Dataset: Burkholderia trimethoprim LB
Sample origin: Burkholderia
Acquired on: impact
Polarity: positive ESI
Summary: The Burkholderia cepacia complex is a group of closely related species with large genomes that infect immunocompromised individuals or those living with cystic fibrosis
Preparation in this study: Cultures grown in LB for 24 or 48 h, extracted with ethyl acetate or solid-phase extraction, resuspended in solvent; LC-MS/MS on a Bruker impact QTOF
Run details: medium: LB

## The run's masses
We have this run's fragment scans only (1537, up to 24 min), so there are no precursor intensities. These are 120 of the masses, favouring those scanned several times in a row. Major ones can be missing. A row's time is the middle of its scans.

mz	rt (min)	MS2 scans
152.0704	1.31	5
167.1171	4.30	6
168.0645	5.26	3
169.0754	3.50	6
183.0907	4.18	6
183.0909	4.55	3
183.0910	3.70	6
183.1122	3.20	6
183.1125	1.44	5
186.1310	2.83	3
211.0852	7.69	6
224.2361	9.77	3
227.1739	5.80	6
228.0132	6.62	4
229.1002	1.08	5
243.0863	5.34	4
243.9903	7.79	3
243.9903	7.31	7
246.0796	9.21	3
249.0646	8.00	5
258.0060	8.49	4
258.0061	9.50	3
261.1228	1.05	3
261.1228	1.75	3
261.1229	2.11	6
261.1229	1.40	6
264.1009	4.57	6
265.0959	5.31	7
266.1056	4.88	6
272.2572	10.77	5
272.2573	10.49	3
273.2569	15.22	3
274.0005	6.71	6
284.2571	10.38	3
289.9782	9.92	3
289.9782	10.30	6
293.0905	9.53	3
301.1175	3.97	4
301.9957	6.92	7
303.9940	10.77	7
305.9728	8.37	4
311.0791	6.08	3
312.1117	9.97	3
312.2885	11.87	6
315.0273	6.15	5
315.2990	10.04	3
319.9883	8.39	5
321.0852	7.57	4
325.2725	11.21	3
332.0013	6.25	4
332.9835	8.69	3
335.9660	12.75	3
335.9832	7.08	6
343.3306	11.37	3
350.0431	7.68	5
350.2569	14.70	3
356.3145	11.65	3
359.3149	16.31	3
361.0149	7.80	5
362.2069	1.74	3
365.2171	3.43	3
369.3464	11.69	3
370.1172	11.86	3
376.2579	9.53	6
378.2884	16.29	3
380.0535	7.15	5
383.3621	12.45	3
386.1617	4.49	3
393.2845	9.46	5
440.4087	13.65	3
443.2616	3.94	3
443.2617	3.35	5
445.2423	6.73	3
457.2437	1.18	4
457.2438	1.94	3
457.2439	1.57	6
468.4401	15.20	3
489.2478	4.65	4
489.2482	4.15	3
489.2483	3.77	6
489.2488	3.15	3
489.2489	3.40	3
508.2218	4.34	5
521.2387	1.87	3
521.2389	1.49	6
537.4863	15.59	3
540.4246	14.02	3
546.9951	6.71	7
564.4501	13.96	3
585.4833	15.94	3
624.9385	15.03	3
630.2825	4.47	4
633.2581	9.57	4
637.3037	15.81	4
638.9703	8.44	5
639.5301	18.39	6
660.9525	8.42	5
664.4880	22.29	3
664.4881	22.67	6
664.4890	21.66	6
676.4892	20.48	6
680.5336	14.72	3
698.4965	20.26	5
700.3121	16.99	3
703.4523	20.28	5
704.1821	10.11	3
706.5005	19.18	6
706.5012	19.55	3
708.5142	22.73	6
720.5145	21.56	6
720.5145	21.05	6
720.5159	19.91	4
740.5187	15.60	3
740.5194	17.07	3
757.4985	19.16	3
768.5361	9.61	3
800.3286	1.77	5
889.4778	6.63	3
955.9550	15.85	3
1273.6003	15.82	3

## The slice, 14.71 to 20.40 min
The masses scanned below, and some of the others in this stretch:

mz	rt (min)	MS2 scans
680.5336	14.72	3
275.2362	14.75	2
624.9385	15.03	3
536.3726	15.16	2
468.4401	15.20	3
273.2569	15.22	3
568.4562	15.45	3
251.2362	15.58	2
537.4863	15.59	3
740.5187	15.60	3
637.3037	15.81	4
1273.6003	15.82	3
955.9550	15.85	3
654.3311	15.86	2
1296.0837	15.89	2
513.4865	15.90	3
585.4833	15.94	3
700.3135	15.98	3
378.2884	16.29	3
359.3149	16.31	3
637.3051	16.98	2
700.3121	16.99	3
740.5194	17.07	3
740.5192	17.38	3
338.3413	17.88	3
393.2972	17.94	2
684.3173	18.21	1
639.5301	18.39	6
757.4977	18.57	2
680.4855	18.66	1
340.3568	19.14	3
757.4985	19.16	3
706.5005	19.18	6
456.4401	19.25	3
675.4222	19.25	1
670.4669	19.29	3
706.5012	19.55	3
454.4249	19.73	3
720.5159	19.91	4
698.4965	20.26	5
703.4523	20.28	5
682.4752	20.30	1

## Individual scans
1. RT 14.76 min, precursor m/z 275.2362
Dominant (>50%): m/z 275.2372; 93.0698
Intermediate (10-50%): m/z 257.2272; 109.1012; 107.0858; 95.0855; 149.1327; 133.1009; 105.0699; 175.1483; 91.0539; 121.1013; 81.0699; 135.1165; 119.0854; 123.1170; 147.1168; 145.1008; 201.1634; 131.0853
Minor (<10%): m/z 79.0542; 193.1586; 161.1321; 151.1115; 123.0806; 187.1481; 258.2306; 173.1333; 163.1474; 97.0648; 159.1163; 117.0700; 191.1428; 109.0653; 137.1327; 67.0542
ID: Composition C19H31O+; not identified further.
Peaks: 275.2372 C19H31O+ (precursor); 257.2272 C19H29+; 201.1634 C15H21+; 193.1586 C13H21O+; 191.1428 C13H19O+; 187.1481 C14H19+; 175.1483 C13H19+; 173.1333 C13H17+; 163.1474 C12H19+; 161.1321 C12H17+; 159.1163 C12H15+; 151.1115 C10H15O+; 149.1327 C11H17+; 147.1168 C11H15+; 145.1008 C11H13+; 137.1327 C10H17+; 135.1165 C10H15+; 133.1009 C10H13+; 131.0853 C10H11+; 123.1170 C9H15+; 123.0806 C8H11O+; 121.1013 C9H13+; 119.0854 C9H11+; 117.0700 C9H9+; 109.1012 C8H13+; 109.0653 C7H9O+; 107.0858 C8H11+; 105.0699 C8H9+; 97.0648 C6H9O+; 95.0855 C7H11+; 93.0698 C7H9+; 91.0539 C7H7+; 81.0699 C6H9+; 79.0542 C6H7+; 67.0542 C5H7+

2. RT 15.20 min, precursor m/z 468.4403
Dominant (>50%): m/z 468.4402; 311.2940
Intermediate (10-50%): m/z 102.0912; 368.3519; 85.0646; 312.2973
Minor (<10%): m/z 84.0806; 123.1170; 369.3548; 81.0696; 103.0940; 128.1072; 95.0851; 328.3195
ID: Ion C29H58NO3+, likely [M+H]+ of C29H57NO3; structure open. Likely class: Fatty Acyls.
Possible structures for C29H57NO3 [M+H]+ (probability): CCCCCCCCCCCCCCCCCC(=O)OCCN1C(C)(C)CC(O)CC1(C)C 60%; other 40%
Peaks: 468.4402 C29H58NO3+ (precursor); 368.3519 C23H46NO2+; 311.2940 C20H39O2+; 128.1072 C7H14NO+; 123.1170 C9H15+; 102.0912 C5H12NO+; 95.0851 C7H11+; 85.0646 C5H9O+; 84.0806 C5H10N+; 81.0696 C6H9+

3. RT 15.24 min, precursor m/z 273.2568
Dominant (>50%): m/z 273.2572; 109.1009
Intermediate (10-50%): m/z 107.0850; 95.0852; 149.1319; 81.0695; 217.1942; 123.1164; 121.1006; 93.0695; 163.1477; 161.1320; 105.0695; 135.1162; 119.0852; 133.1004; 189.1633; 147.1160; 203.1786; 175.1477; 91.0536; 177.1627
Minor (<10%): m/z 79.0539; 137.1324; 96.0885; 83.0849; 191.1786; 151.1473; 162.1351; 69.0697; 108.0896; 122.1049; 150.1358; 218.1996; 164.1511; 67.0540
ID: Composition C20H33+; not identified further.
Peaks: 273.2572 C20H33+ (precursor); 217.1942 C16H25+; 203.1786 C15H23+; 191.1786 C14H23+; 189.1633 C14H21+; 177.1627 C13H21+; 175.1477 C13H19+; 163.1477 C12H19+; 161.1320 C12H17+; 151.1473 C11H19+; 149.1319 C11H17+; 147.1160 C11H15+; 137.1324 C10H17+; 135.1162 C10H15+; 133.1004 C10H13+; 123.1164 C9H15+; 121.1006 C9H13+; 119.0852 C9H11+; 109.1009 C8H13+; 107.0850 C8H11+; 105.0695 C8H9+; 95.0852 C7H11+; 93.0695 C7H9+; 91.0536 C7H7+; 83.0849 C6H11+; 81.0695 C6H9+; 79.0539 C6H7+; 69.0697 C5H9+; 67.0540 C5H7+

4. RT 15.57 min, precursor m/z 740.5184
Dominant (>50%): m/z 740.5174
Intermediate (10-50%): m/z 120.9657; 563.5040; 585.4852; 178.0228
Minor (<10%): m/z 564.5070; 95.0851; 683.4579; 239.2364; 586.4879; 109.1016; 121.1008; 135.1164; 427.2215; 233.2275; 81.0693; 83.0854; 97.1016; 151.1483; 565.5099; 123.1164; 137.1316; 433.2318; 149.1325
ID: Composition C39H76NNaO8P+; not identified further. Likely class: Glycerophospholipids.
Peaks: 740.5174 C39H76NNaO8P+ (precursor); 683.4579 C36H69NaO8P+; 427.2215 C20H37NaO6P+; 239.2364 C16H31O+; 233.2275 C17H29+; 178.0228 C3H10NNaO4P+; 151.1483 C11H19+; 135.1164 C10H15+; 123.1164 C9H15+; 121.1008 C9H13+; 109.1016 C8H13+; 97.1016 C7H13+; 95.0851 C7H11+; 83.0854 C6H11+; 81.0693 C6H9+

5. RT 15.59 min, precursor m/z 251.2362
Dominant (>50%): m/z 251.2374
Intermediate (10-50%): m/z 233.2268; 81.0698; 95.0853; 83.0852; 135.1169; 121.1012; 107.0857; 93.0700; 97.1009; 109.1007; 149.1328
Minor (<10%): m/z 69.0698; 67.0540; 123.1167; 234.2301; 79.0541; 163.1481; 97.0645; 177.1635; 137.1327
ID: Composition C17H31O+; not identified further.
Peaks: 251.2374 C17H31O+ (precursor); 233.2268 C17H29+; 177.1635 C13H21+; 163.1481 C12H19+; 149.1328 C11H17+; 137.1327 C10H17+; 135.1169 C10H15+; 123.1167 C9H15+; 121.1012 C9H13+; 109.1007 C8H13+; 107.0857 C8H11+; 97.1009 C7H13+; 97.0645 C6H9O+; 95.0853 C7H11+; 93.0700 C7H9+; 83.0852 C6H11+; 81.0698 C6H9+; 79.0541 C6H7+; 69.0698 C5H9+; 67.0540 C5H7+

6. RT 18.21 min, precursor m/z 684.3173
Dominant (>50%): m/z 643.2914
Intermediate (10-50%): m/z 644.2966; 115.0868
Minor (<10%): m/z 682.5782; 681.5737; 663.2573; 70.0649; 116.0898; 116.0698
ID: Fragments with one fitting formula: 115.0868 C5H11N2O+, 70.0649 C4H8N+. Formula: undetermined. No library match.

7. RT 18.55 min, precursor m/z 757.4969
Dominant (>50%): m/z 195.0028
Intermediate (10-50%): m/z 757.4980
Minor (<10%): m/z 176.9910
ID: Ion C39H75NaO10P+, likely [M+Na]+ of C39H75O10P; structure open. Likely class: Glycerophospholipids.
Peaks: 757.4980 C39H75NaO10P+ (precursor); 195.0028 C3H9NaO6P+; 176.9910 C3H7NaO5P+

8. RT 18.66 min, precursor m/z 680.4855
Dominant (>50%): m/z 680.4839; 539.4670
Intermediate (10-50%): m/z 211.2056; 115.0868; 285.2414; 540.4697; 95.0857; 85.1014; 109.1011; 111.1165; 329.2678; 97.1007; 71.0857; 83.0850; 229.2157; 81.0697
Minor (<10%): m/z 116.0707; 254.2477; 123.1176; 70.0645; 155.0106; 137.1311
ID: A weak lead: PE 30:0;O, C35H70NO9P, [M+H]+.
Peaks: 680.4839 C35H71NO9P+ (precursor); 539.4670 C33H63O5+; 329.2678 C19H37O4+; 285.2414 C17H33O3+; 254.2477 C16H32NO+; 229.2157 C14H29O2+; 211.2056 C14H27O+; 155.0106 C3H8O5P+; 123.1176 C9H15+; 116.0707 C5H10NO2+; 111.1165 C8H15+; 109.1011 C8H13+; 97.1007 C7H13+; 95.0857 C7H11+; 85.1014 C6H13+; 83.0850 C6H11+; 81.0697 C6H9+; 71.0857 C5H11+; 70.0645 C4H8N+

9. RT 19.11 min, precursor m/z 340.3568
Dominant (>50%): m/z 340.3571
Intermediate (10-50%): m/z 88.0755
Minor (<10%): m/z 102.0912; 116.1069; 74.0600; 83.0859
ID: Tentatively Docosanamide, CCCCCCCCCCCCCCCCCCCCCC(N)=O or a related isomer (C22H45NO, [M+H]+). Likely class: Fatty Acyls.
Peaks: 340.3571 C22H46NO+ (precursor); 116.1069 C6H14NO+; 102.0912 C5H12NO+; 88.0755 C4H10NO+; 83.0859 C6H11+; 74.0600 C3H8NO+

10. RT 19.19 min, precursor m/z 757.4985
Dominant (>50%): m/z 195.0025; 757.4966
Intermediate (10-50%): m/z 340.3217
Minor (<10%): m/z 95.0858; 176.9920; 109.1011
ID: Ion formula probably C39H75NaO10P+.
Peaks: 757.4966 C39H75NaO10P+ (precursor); 195.0025 C3H9NaO6P+; 176.9920 C3H7NaO5P+; 109.1011 C8H13+; 95.0858 C7H11+

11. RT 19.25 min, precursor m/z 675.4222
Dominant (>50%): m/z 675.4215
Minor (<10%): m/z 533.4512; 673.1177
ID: Ion formula probably C40H60NaO7+. This scan alone may not settle the call.

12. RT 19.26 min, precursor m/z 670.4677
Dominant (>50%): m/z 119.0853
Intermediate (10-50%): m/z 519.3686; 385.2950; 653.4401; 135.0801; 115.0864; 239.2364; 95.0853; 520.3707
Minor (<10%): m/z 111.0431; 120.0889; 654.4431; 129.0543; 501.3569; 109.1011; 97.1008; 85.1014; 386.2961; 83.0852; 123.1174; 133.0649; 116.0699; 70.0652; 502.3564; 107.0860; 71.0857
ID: Ion formula probably C40H64NO7+.
Possible structures for C40H60O7 [M+NH4]+ (probability): CCCCCCCCCCCCCCCC(=O)OCC(O)C1OC(c2ccc(C)c(C)c2)OC2COC(c3ccc(C)c(C)c3)OC21 (in silico) 11%; CCCCCCCCCCCCCCCC(=O)OC(CO)C1OC(c2ccc(C)c(C)c2)OC2COC(c3ccc(C)c(C)c3)OC21 (in silico) 3%; other 86%
Peaks: 653.4401 C40H61O7+; 519.3686 C31H51O6+; 501.3569 C31H49O5+; 385.2950 C22H41O5+; 239.2364 C16H31O+; 135.0801 C9H11O+; 133.0649 C9H9O+; 129.0543 C6H9O3+; 123.1174 C9H15+; 119.0853 C9H11+; 111.0431 C6H7O2+; 109.1011 C8H13+; 97.1008 C7H13+; 95.0853 C7H11+; 85.1014 C6H13+; 83.0852 C6H11+

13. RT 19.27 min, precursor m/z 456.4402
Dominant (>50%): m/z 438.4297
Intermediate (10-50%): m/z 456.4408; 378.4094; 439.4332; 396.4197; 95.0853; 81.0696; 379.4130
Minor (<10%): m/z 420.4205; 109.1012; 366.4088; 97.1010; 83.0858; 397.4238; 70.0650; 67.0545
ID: Probably Cer 28:0;O2, C28H57NO3, as [M+H]+.
Peaks: 456.4408 C28H58NO3+ (precursor); 438.4297 C28H56NO2+; 420.4205 C28H54NO+; 396.4197 C26H54NO+; 378.4094 C26H52N+; 366.4088 C25H52N+; 109.1012 C8H13+; 97.1010 C7H13+; 95.0853 C7H11+; 83.0858 C6H11+; 81.0696 C6H9+; 70.0650 C4H8N+

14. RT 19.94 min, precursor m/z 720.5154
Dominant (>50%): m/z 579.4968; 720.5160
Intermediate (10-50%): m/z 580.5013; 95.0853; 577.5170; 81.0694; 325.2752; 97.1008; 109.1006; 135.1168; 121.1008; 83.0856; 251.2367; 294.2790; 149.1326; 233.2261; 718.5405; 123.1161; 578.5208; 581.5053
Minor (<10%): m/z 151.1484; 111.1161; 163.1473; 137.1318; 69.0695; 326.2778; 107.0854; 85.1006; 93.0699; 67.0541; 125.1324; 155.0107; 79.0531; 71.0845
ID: A weak lead: PE 33:1;O, C38H74NO9P, [M+H]+.
Peaks: 720.5160 C38H75NO9P+ (precursor); 579.4968 C36H67O5+; 577.5170 C37H69O4+; 325.2752 C20H37O3+; 294.2790 C19H36NO+; 251.2367 C17H31O+; 233.2261 C17H29+; 163.1473 C12H19+; 155.0107 C3H8O5P+; 151.1484 C11H19+; 149.1326 C11H17+; 137.1318 C10H17+; 135.1168 C10H15+; 125.1324 C9H17+; 123.1161 C9H15+; 121.1008 C9H13+; 111.1161 C8H15+; 109.1006 C8H13+; 107.0854 C8H11+; 97.1008 C7H13+; 95.0853 C7H11+; 93.0699 C7H9+; 85.1006 C6H13+; 83.0856 C6H11+; 81.0694 C6H9+; 71.0845 C5H11+; 69.0695 C5H9+; 67.0541 C5H7+

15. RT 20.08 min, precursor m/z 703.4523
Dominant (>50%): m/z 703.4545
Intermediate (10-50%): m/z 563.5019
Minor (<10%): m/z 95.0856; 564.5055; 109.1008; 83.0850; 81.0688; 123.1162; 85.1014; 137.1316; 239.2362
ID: Ion C42H64NaO7+, likely [M+Na]+ of C42H64O7; structure open. This ion alone may not settle the call.
Peaks: 703.4545 C42H64NaO7+ (precursor); 239.2362 C16H31O+; 137.1316 C10H17+; 123.1162 C9H15+; 109.1008 C8H13+; 95.0856 C7H11+; 85.1014 C6H13+; 83.0850 C6H11+; 81.0688 C6H9+

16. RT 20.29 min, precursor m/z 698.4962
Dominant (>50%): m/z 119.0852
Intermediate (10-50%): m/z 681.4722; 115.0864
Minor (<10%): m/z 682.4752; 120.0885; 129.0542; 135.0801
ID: This mass peaks at the same time as that of scan 15, and together they fit one molecule, C42H64O7, as [M+Na]+ there and [M+NH4]+ here. The ion is then C42H68NO7+.
Possible structures for C42H64O7 [M+NH4]+ (probability): CCCCCCCCCCCCCCCCCC(=O)OCC(O)C1OC(c2ccc(C)c(C)c2)OC2COC(c3ccc(C)c(C)c3)OC21 33%; other 67%
Peaks: 681.4722 C42H65O7+; 129.0542 C6H9O3+; 119.0852 C9H11+

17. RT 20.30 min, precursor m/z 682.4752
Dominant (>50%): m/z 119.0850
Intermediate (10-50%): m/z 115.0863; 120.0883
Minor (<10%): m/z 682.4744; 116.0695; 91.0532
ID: Fragments with one fitting formula: 119.0850 C9H11+, 115.0863 C5H11N2O+. Formula: undetermined. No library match.

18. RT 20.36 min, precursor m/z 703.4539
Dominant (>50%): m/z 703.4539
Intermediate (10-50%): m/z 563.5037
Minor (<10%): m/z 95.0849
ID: Ion formula probably C42H64NaO7+. This ion alone may not settle the call.

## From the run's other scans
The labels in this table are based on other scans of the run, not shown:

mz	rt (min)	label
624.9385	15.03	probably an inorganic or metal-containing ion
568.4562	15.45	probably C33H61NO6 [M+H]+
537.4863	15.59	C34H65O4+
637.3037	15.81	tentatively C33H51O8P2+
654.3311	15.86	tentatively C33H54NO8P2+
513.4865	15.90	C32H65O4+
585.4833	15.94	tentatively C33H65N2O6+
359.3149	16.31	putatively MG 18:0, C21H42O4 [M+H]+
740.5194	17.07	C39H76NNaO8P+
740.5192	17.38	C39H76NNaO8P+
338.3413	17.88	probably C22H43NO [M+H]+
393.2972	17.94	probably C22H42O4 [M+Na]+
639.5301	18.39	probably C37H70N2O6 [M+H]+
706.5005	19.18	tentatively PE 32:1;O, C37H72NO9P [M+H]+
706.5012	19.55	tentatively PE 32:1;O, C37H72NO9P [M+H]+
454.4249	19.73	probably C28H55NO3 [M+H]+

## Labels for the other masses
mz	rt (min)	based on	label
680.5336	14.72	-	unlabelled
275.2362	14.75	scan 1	C19H31O+
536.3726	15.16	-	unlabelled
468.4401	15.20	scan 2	probably C29H57NO3 [M+H]+
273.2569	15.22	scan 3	C20H33+
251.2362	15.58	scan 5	C17H31O+
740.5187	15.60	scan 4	C39H76NNaO8P+
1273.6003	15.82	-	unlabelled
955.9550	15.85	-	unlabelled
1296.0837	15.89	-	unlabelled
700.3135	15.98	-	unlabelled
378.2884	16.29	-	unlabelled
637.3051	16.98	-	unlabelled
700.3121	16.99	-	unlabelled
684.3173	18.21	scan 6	unlabelled
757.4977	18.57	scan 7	probably C39H75O10P [M+Na]+
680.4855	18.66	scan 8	tentatively PE 30:0;O, C35H70NO9P [M+H]+
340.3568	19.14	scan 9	tentatively Docosanamide or an isomer, C22H45NO [M+H]+, usually a lab contaminant
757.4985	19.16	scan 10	tentatively C39H75NaO10P+
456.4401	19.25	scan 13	likely Cer 28:0;O2, C28H57NO3 [M+H]+
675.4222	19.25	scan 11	tentatively C40H60NaO7+
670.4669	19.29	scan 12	tentatively C40H64NO7+
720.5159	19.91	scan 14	tentatively PE 33:1;O, C38H74NO9P [M+H]+
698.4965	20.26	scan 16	probably C42H64O7 [M+NH4]+
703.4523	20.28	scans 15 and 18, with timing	probably [M+Na]+ of the molecule that gives 698.4965 (C42H64O7)
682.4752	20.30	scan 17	unlabelled

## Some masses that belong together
- At 20.26 min, 2 masses probably come from one molecule, C42H64O7: 698.4965 [M+NH4]+ and 703.4523 [M+Na]+.